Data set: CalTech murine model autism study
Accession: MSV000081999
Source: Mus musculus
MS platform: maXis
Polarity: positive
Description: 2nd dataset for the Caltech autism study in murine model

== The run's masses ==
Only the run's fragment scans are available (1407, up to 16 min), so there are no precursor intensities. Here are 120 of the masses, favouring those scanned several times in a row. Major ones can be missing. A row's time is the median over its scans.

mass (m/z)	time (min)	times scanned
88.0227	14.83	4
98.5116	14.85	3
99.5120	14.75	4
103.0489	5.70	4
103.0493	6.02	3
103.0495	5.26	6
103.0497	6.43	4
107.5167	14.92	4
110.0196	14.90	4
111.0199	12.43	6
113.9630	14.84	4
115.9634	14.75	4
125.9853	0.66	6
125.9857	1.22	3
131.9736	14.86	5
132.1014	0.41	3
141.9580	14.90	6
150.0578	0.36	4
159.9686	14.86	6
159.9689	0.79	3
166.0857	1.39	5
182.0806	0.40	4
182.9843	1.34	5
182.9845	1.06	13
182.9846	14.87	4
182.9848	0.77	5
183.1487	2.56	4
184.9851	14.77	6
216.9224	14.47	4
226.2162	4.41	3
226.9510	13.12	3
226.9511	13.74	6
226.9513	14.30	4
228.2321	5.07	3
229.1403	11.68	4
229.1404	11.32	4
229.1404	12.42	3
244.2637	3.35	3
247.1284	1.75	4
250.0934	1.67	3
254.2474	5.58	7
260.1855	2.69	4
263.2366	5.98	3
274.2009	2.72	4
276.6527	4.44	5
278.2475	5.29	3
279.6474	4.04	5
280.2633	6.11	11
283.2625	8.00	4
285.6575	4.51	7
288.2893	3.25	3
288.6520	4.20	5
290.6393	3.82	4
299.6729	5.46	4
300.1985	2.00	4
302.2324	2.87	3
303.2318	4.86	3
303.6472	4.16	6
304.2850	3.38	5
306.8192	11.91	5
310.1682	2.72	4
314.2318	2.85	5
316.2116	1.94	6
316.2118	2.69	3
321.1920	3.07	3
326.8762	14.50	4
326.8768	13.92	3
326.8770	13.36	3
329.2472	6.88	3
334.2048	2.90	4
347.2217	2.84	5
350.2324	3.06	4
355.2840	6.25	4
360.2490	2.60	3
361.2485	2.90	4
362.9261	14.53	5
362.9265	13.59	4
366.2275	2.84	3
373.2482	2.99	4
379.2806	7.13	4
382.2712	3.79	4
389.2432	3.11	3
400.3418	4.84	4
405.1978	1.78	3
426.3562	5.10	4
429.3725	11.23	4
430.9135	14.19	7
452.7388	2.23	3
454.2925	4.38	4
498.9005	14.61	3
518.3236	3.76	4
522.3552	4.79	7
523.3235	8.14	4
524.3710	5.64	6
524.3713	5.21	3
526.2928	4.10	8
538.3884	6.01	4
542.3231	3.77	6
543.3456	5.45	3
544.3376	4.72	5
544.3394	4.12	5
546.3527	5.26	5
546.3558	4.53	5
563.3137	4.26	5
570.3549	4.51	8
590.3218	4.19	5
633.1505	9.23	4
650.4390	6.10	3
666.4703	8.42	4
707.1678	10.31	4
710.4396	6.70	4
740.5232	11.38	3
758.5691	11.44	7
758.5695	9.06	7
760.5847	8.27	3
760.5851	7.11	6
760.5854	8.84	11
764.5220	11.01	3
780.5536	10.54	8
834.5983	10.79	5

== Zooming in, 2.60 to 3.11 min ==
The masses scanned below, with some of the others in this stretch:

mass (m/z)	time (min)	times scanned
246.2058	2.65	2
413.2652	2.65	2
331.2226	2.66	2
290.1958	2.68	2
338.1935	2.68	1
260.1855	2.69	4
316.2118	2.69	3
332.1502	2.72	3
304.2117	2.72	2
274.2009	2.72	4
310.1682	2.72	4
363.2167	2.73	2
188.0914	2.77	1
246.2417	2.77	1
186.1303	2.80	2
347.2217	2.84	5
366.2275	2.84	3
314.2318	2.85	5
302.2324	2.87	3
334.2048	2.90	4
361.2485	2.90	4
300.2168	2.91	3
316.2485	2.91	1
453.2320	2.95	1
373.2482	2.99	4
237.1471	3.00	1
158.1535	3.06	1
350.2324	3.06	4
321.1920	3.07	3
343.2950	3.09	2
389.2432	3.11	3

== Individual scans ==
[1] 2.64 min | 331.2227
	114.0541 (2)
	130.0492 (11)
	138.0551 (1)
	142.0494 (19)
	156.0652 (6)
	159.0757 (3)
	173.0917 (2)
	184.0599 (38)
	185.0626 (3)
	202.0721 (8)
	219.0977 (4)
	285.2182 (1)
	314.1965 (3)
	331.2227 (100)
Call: C16H31N2O5+; most likely C16H30N2O5 as [M+H]+. No structure assigned. Class: Carboxylic acids and derivatives.
Candidates for C16H30N2O5 [M+H]+, with the chance of each: CCCCC(CC)COC(=O)CCNC(CCC(N)=O)C(=O)O (in silico) (10%) | CCCCCCCCOC(=O)CCNC(CCC(N)=O)C(=O)O (in silico) (3%) | not listed (87%)
Fragment ions: 114.0541 C5H8NO2+ | 130.0492 C5H8NO3+ | 142.0494 C6H8NO3+ | 156.0652 C7H10NO3+ | 159.0757 C6H11N2O3+ | 173.0917 C7H13N2O3+ | 202.0721 C8H12NO5+ | 219.0977 C8H15N2O5+ | 314.1965 C16H28NO5+ | 331.2227 C16H31N2O5+ (precursor)

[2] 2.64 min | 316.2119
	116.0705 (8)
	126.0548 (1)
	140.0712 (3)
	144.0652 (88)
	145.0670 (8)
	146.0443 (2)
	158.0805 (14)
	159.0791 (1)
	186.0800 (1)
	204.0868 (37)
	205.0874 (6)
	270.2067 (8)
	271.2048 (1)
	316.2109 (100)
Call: C16H30NO5+; most likely C16H29NO5 as [M+H]+. No structure assigned. Class: Carboxylic acids and derivatives.
Fragment ions: 116.0705 C5H10NO2+ | 144.0652 C6H10NO3+ | 158.0805 C7H12NO3+ | 204.0868 C8H14NO5+ | 270.2067 C15H28NO3+ | 316.2109 C16H30NO5+ (precursor)

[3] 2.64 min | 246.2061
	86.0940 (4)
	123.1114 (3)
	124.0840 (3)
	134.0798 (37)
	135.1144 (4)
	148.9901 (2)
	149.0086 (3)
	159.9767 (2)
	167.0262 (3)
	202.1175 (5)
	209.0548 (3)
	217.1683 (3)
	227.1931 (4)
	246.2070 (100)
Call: Ion formula probably C13H28NO3+. A better scan would help confirm this.
Fragment ions: 134.0798 C5H12NO3+ | 246.2070 C13H28NO3+ (precursor)

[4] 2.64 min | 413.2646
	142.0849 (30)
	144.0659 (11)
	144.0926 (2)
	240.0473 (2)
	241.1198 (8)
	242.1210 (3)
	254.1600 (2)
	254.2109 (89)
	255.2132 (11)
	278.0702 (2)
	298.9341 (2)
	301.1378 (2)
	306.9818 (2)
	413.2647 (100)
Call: Low-mass fragments fit 144.0659 C6H10NO3+. Formula candidates: C21H37N2O6+, score 0.17. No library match.

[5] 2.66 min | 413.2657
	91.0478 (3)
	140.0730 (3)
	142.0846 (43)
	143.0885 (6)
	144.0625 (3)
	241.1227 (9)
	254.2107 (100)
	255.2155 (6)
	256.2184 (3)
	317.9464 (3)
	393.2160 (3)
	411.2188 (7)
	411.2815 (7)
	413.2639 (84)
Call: Ion formula probably C24H38NaO4+. Another ion of the same compound would help confirm this. Much of the strong signal is not assigned to this ion.

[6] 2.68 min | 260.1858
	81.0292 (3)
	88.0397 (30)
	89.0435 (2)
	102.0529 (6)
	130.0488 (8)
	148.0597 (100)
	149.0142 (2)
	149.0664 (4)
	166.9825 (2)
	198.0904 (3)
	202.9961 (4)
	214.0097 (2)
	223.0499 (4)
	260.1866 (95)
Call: Ion formula probably C13H26NO4+. A better scan would help confirm this.
Fragment ions: 88.0397 C3H6NO2+ | 130.0488 C5H8NO3+ | 148.0597 C5H10NO4+ | 260.1866 C13H26NO4+ (precursor)

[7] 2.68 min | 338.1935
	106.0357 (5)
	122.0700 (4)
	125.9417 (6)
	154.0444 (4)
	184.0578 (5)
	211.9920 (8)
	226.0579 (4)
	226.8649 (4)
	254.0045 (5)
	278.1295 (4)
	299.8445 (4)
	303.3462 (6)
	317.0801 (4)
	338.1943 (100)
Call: Elutes with scan 2, and the two masses fit one molecule, C16H29NO5, as [M+H]+ there and [M+Na]+ here. The ion is then C16H29NNaO5+.

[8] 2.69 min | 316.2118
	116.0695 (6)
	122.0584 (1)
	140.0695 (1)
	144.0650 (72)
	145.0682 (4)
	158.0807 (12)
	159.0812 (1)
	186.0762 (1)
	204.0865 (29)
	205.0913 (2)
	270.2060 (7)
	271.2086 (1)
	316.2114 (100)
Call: C16H30NO5+; most likely C16H29NO5 as [M+H]+. No structure assigned.
Fragment ions: 116.0695 C5H10NO2+ | 144.0650 C6H10NO3+ | 158.0807 C7H12NO3+ | 204.0865 C8H14NO5+ | 270.2060 C15H28NO3+ | 316.2114 C16H30NO5+ (precursor)

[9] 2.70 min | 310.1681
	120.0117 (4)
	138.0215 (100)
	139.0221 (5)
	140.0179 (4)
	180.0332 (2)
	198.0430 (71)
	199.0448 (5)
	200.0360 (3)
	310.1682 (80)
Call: Formula candidates: C13H28NO5S+, score 0.75. Top candidate: [M+H]+ of C13H27NO5S. If C13H28NO5S+: assigned ions: 198.0430 C5H12NO5S+, 138.0215 C3H8NO3S+. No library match.

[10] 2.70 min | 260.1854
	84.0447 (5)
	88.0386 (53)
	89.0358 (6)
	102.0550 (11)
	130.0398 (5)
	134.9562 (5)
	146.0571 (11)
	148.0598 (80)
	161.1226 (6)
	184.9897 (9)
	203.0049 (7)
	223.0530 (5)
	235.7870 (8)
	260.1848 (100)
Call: Ion formula C13H26NO4+; adduct and structure open. Class: Carboxylic acids and derivatives.
Fragment ions: 84.0447 C4H6NO+ | 88.0386 C3H6NO2+ | 102.0550 C4H8NO2+ | 148.0598 C5H10NO4+ | 260.1848 C13H26NO4+ (precursor)

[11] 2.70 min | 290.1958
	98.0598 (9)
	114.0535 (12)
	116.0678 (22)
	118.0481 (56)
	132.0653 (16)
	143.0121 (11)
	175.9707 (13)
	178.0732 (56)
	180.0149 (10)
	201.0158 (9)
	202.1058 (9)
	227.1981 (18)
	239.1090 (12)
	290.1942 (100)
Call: Ion formula probably C14H28NO5+.

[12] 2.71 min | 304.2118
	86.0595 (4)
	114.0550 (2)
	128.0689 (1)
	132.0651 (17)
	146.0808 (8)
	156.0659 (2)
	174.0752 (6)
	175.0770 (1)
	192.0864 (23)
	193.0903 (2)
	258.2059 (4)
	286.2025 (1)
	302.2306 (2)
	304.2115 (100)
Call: C15H30NO5+; most likely C15H29NO5 as [M+H]+. No structure assigned. Class: Carboxylic acids and derivatives.
Fragment ions: 86.0595 C4H8NO+ | 114.0550 C5H8NO2+ | 132.0651 C5H10NO3+ | 146.0808 C6H12NO3+ | 156.0659 C7H10NO3+ | 174.0752 C7H12NO4+ | 192.0864 C7H14NO5+ | 258.2059 C14H28NO3+ | 304.2115 C15H30NO5+ (precursor)

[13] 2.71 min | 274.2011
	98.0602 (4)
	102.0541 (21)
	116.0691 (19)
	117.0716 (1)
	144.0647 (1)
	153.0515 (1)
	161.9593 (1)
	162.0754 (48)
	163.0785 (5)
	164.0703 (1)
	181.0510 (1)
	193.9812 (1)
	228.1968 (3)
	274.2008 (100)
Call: C14H28NO4+; most likely C14H27NO4 as [M+H]+. No structure assigned. Class: Carboxylic acids and derivatives.
Fragment ions: 98.0602 C5H8NO+ | 102.0541 C4H8NO2+ | 116.0691 C5H10NO2+ | 162.0754 C6H12NO4+ | 228.1968 C13H26NO2+ | 274.2008 C14H28NO4+ (precursor)

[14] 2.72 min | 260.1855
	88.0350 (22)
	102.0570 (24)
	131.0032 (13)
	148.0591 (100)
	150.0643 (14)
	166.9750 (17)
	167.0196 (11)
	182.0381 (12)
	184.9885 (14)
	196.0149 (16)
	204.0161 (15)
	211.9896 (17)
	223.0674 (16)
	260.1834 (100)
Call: Ion formula probably C13H26NO4+. Much of the strong signal is not assigned to this ion.

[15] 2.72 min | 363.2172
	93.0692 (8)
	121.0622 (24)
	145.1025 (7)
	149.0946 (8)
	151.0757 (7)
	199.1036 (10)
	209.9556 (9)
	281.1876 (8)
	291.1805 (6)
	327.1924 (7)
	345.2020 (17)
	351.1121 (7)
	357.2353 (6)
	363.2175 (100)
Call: C21H31O5+; most likely C21H30O5 as [M+H]+. No structure assigned.

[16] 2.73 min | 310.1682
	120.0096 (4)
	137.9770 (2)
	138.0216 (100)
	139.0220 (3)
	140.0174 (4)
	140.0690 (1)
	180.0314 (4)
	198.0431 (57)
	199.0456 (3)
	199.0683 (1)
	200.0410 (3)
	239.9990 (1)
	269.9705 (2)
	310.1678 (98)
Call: Formula candidates: C13H28NO5S+, score 0.31; C16H25ClN3O+, score 0.08. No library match.

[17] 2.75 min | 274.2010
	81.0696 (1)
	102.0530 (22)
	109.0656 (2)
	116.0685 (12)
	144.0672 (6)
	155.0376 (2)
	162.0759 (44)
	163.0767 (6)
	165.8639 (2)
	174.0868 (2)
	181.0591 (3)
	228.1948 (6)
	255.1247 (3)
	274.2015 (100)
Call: C14H28NO4+; most likely C14H27NO4 as [M+H]+. No structure assigned. A better scan would help confirm this.
Fragment ions: 109.0656 C7H9O+ | 162.0759 C6H12NO4+ | 228.1948 C13H26NO2+ | 274.2015 C14H28NO4+ (precursor)

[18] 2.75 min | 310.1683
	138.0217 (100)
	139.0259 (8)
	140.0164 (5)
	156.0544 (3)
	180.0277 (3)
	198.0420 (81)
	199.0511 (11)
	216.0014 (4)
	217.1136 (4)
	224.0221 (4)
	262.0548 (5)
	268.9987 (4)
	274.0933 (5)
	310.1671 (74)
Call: Formula candidates: C13H28NO5S+, score 0.20. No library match.

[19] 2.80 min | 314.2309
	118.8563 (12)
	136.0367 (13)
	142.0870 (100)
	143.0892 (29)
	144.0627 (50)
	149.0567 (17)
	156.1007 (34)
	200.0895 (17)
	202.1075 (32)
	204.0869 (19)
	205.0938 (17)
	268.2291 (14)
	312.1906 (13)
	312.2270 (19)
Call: Low-mass fragments fit 142.0870 C7H12NO2+. No formula scored well. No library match.

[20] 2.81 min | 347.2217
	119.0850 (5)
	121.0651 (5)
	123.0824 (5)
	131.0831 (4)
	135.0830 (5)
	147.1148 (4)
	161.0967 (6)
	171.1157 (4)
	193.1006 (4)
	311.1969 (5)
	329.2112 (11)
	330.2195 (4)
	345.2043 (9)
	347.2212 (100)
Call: Ion formula C21H31O4+; adduct and structure open.

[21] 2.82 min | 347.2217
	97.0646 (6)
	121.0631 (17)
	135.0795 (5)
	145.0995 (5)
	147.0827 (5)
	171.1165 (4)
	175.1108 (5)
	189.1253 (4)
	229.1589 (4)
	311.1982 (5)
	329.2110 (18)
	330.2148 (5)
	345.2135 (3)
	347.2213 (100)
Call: C21H31O4+; most likely C21H30O4 as [M+H]+. No structure assigned. Class: Steroids and steroid derivatives.
Fragment ions: 97.0646 C6H9O+ | 135.0795 C9H11O+ | 171.1165 C13H15+ | 175.1108 C12H15O+ | 229.1589 C16H21O+ | 311.1982 C21H27O2+ | 329.2110 C21H29O3+ | 347.2213 C21H31O4+ (precursor)

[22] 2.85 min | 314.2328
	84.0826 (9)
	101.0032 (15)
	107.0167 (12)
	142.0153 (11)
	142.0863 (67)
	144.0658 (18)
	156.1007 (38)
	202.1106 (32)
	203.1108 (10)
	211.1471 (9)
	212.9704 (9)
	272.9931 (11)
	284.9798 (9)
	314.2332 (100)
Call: Ion formula probably C17H32NO4+.

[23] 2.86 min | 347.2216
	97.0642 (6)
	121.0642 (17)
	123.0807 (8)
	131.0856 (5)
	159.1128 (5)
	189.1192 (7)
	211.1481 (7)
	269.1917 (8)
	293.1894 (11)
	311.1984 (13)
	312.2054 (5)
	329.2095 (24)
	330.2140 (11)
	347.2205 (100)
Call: Tentatively Corticosterone, CC12CCC(=O)C=C1CCC1C2C(O)CC2(C)C(C(=O)CO)CCC12 or a related isomer (C21H30O4, [M+H]+). Class: Steroids and steroid derivatives.
Candidates for C21H30O4 [M+H]+, with the chance of each: Corticosterone, CC12CCC(=O)C=C1CCC1C2C(O)CC2(C)C(C(=O)CO)CCC12 (35%) | 21-Deoxycortisol, CC(=O)C1(O)CCC2C3CCC4=CC(=O)CCC4(C)C3C(O)CC21C (19%) | 11alpha,15alpha-Dihydroxypregn-4-ene-3,20-dione, CC(=O)C1CC(O)C2C3CCC4=CC(=O)CCC4(C)C3C(O)CC12C (5%) | CC12CCC(=O)CC1=CCC1C2C(O)CC2(C)C(C(=O)CO)CCC12 (3%) | not listed (38%)
Fragment ions: 97.0642 C6H9O+ | 121.0642 C8H9O+ | 123.0807 C8H11O+ | 131.0856 C10H11+ | 211.1481 C16H19+ | 269.1917 C19H25O+ | 293.1894 C21H25O+ | 311.1984 C21H27O2+ | 329.2095 C21H29O3+ | 347.2205 C21H31O4+ (precursor)

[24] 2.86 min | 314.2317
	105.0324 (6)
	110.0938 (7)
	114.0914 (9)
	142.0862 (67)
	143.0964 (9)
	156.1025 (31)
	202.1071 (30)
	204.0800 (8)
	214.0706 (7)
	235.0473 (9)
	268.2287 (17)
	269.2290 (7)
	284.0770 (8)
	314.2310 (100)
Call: Ion formula probably C17H32NO4+.
Fragment ions: 105.0324 C7H5O+ | 114.0914 C6H12NO+ | 142.0862 C7H12NO2+ | 156.1025 C8H14NO2+ | 202.1071 C9H16NO4+ | 268.2287 C16H30NO2+ | 314.2310 C17H32NO4+ (precursor)

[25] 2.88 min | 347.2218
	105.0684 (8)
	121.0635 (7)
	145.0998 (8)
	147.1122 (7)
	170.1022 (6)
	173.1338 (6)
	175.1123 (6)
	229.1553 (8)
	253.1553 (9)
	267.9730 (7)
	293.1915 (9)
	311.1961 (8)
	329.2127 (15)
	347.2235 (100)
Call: C21H31O4+; most likely C21H30O4 as [M+H]+. No structure assigned.

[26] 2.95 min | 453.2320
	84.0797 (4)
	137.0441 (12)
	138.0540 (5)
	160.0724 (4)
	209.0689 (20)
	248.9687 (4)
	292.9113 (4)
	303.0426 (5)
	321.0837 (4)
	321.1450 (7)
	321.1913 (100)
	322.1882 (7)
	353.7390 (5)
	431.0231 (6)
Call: C21H33N4O7+; most likely C21H32N4O7 as [M+H]+. No structure assigned. A better scan would help confirm this.
Candidates for C21H32N4O7 [M+H]+, with the chance of each: CCCCCCCCOC(=O)CCn1cnc2c(ncn2C2OC(CO)C(O)C2O)c1=O (in silico) (15%) | not listed (85%)
Fragment ions: 137.0441 C4H9O5+ | 138.0540 C7H8NO2+ | 209.0689 C13H9N2O+ | 321.1450 C16H21N2O5+ | 321.1913 C16H25N4O3+

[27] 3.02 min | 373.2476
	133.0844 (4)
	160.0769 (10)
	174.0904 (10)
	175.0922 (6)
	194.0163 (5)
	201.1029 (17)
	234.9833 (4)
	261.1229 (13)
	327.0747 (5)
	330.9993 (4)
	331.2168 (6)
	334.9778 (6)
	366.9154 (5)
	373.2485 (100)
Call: Ion formula probably C22H33N2O3+. A better scan would help confirm this.

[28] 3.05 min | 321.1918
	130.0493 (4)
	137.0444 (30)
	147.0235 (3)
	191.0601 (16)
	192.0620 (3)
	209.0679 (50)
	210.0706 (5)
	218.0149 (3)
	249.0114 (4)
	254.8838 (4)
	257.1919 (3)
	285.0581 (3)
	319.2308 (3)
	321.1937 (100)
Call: [M+H]+ of C16H24N4O3; best candidate, uncertain: denbufylline, CCCCn1c(=O)c2c(ncn2CC(C)=O)n(CCCC)c1=O.
Candidates for C16H24N4O3 [M+H]+, with the chance of each: denbufylline, CCCCn1c(=O)c2c(ncn2CC(C)=O)n(CCCC)c1=O (58%) | not listed (42%)
Fragment ions: 130.0493 C5H8NO3+ | 137.0444 C5H5N4O+ | 209.0679 C8H9N4O3+ | 321.1937 C16H25N4O3+ (precursor)

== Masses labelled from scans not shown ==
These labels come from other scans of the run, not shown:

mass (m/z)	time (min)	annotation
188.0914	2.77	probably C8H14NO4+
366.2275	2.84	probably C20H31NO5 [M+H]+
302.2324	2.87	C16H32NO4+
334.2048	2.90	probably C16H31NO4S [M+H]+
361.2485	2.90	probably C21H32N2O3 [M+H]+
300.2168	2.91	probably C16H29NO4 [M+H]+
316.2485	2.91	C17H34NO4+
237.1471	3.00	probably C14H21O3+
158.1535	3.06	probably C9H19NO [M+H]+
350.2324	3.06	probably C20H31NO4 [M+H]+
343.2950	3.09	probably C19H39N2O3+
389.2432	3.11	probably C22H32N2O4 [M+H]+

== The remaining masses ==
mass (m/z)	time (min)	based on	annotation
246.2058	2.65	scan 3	tentatively C13H28NO3+
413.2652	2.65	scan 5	tentatively C24H38NaO4+ (the spectrum may be mixed)
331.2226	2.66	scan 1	probably C16H30N2O5 [M+H]+
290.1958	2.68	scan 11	tentatively C14H28NO5+
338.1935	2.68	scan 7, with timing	probably [M+Na]+ of the molecule that gives 316.2118 (C16H29NO5)
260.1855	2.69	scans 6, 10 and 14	tentatively C13H26NO4+
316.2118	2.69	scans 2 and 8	probably C16H29NO5 [M+H]+
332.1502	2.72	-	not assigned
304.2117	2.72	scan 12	probably C15H29NO5 [M+H]+
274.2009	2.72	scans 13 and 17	probably C14H27NO4 [M+H]+
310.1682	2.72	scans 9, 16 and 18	not assigned
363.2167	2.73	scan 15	probably C21H30O5 [M+H]+
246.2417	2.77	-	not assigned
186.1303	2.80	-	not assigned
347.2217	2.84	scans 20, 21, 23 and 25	tentatively Corticosterone or an isomer, C21H30O4 [M+H]+
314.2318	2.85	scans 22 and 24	tentatively C17H32NO4+
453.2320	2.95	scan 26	probably C21H32N4O7 [M+H]+
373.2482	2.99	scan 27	tentatively C22H33N2O3+
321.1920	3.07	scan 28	tentatively denbufylline, C16H24N4O3 [M+H]+

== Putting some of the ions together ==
- At 2.69 min, 2 masses probably come from one molecule, C16H29NO5: 316.2118 [M+H]+ and 338.1935 [M+Na]+.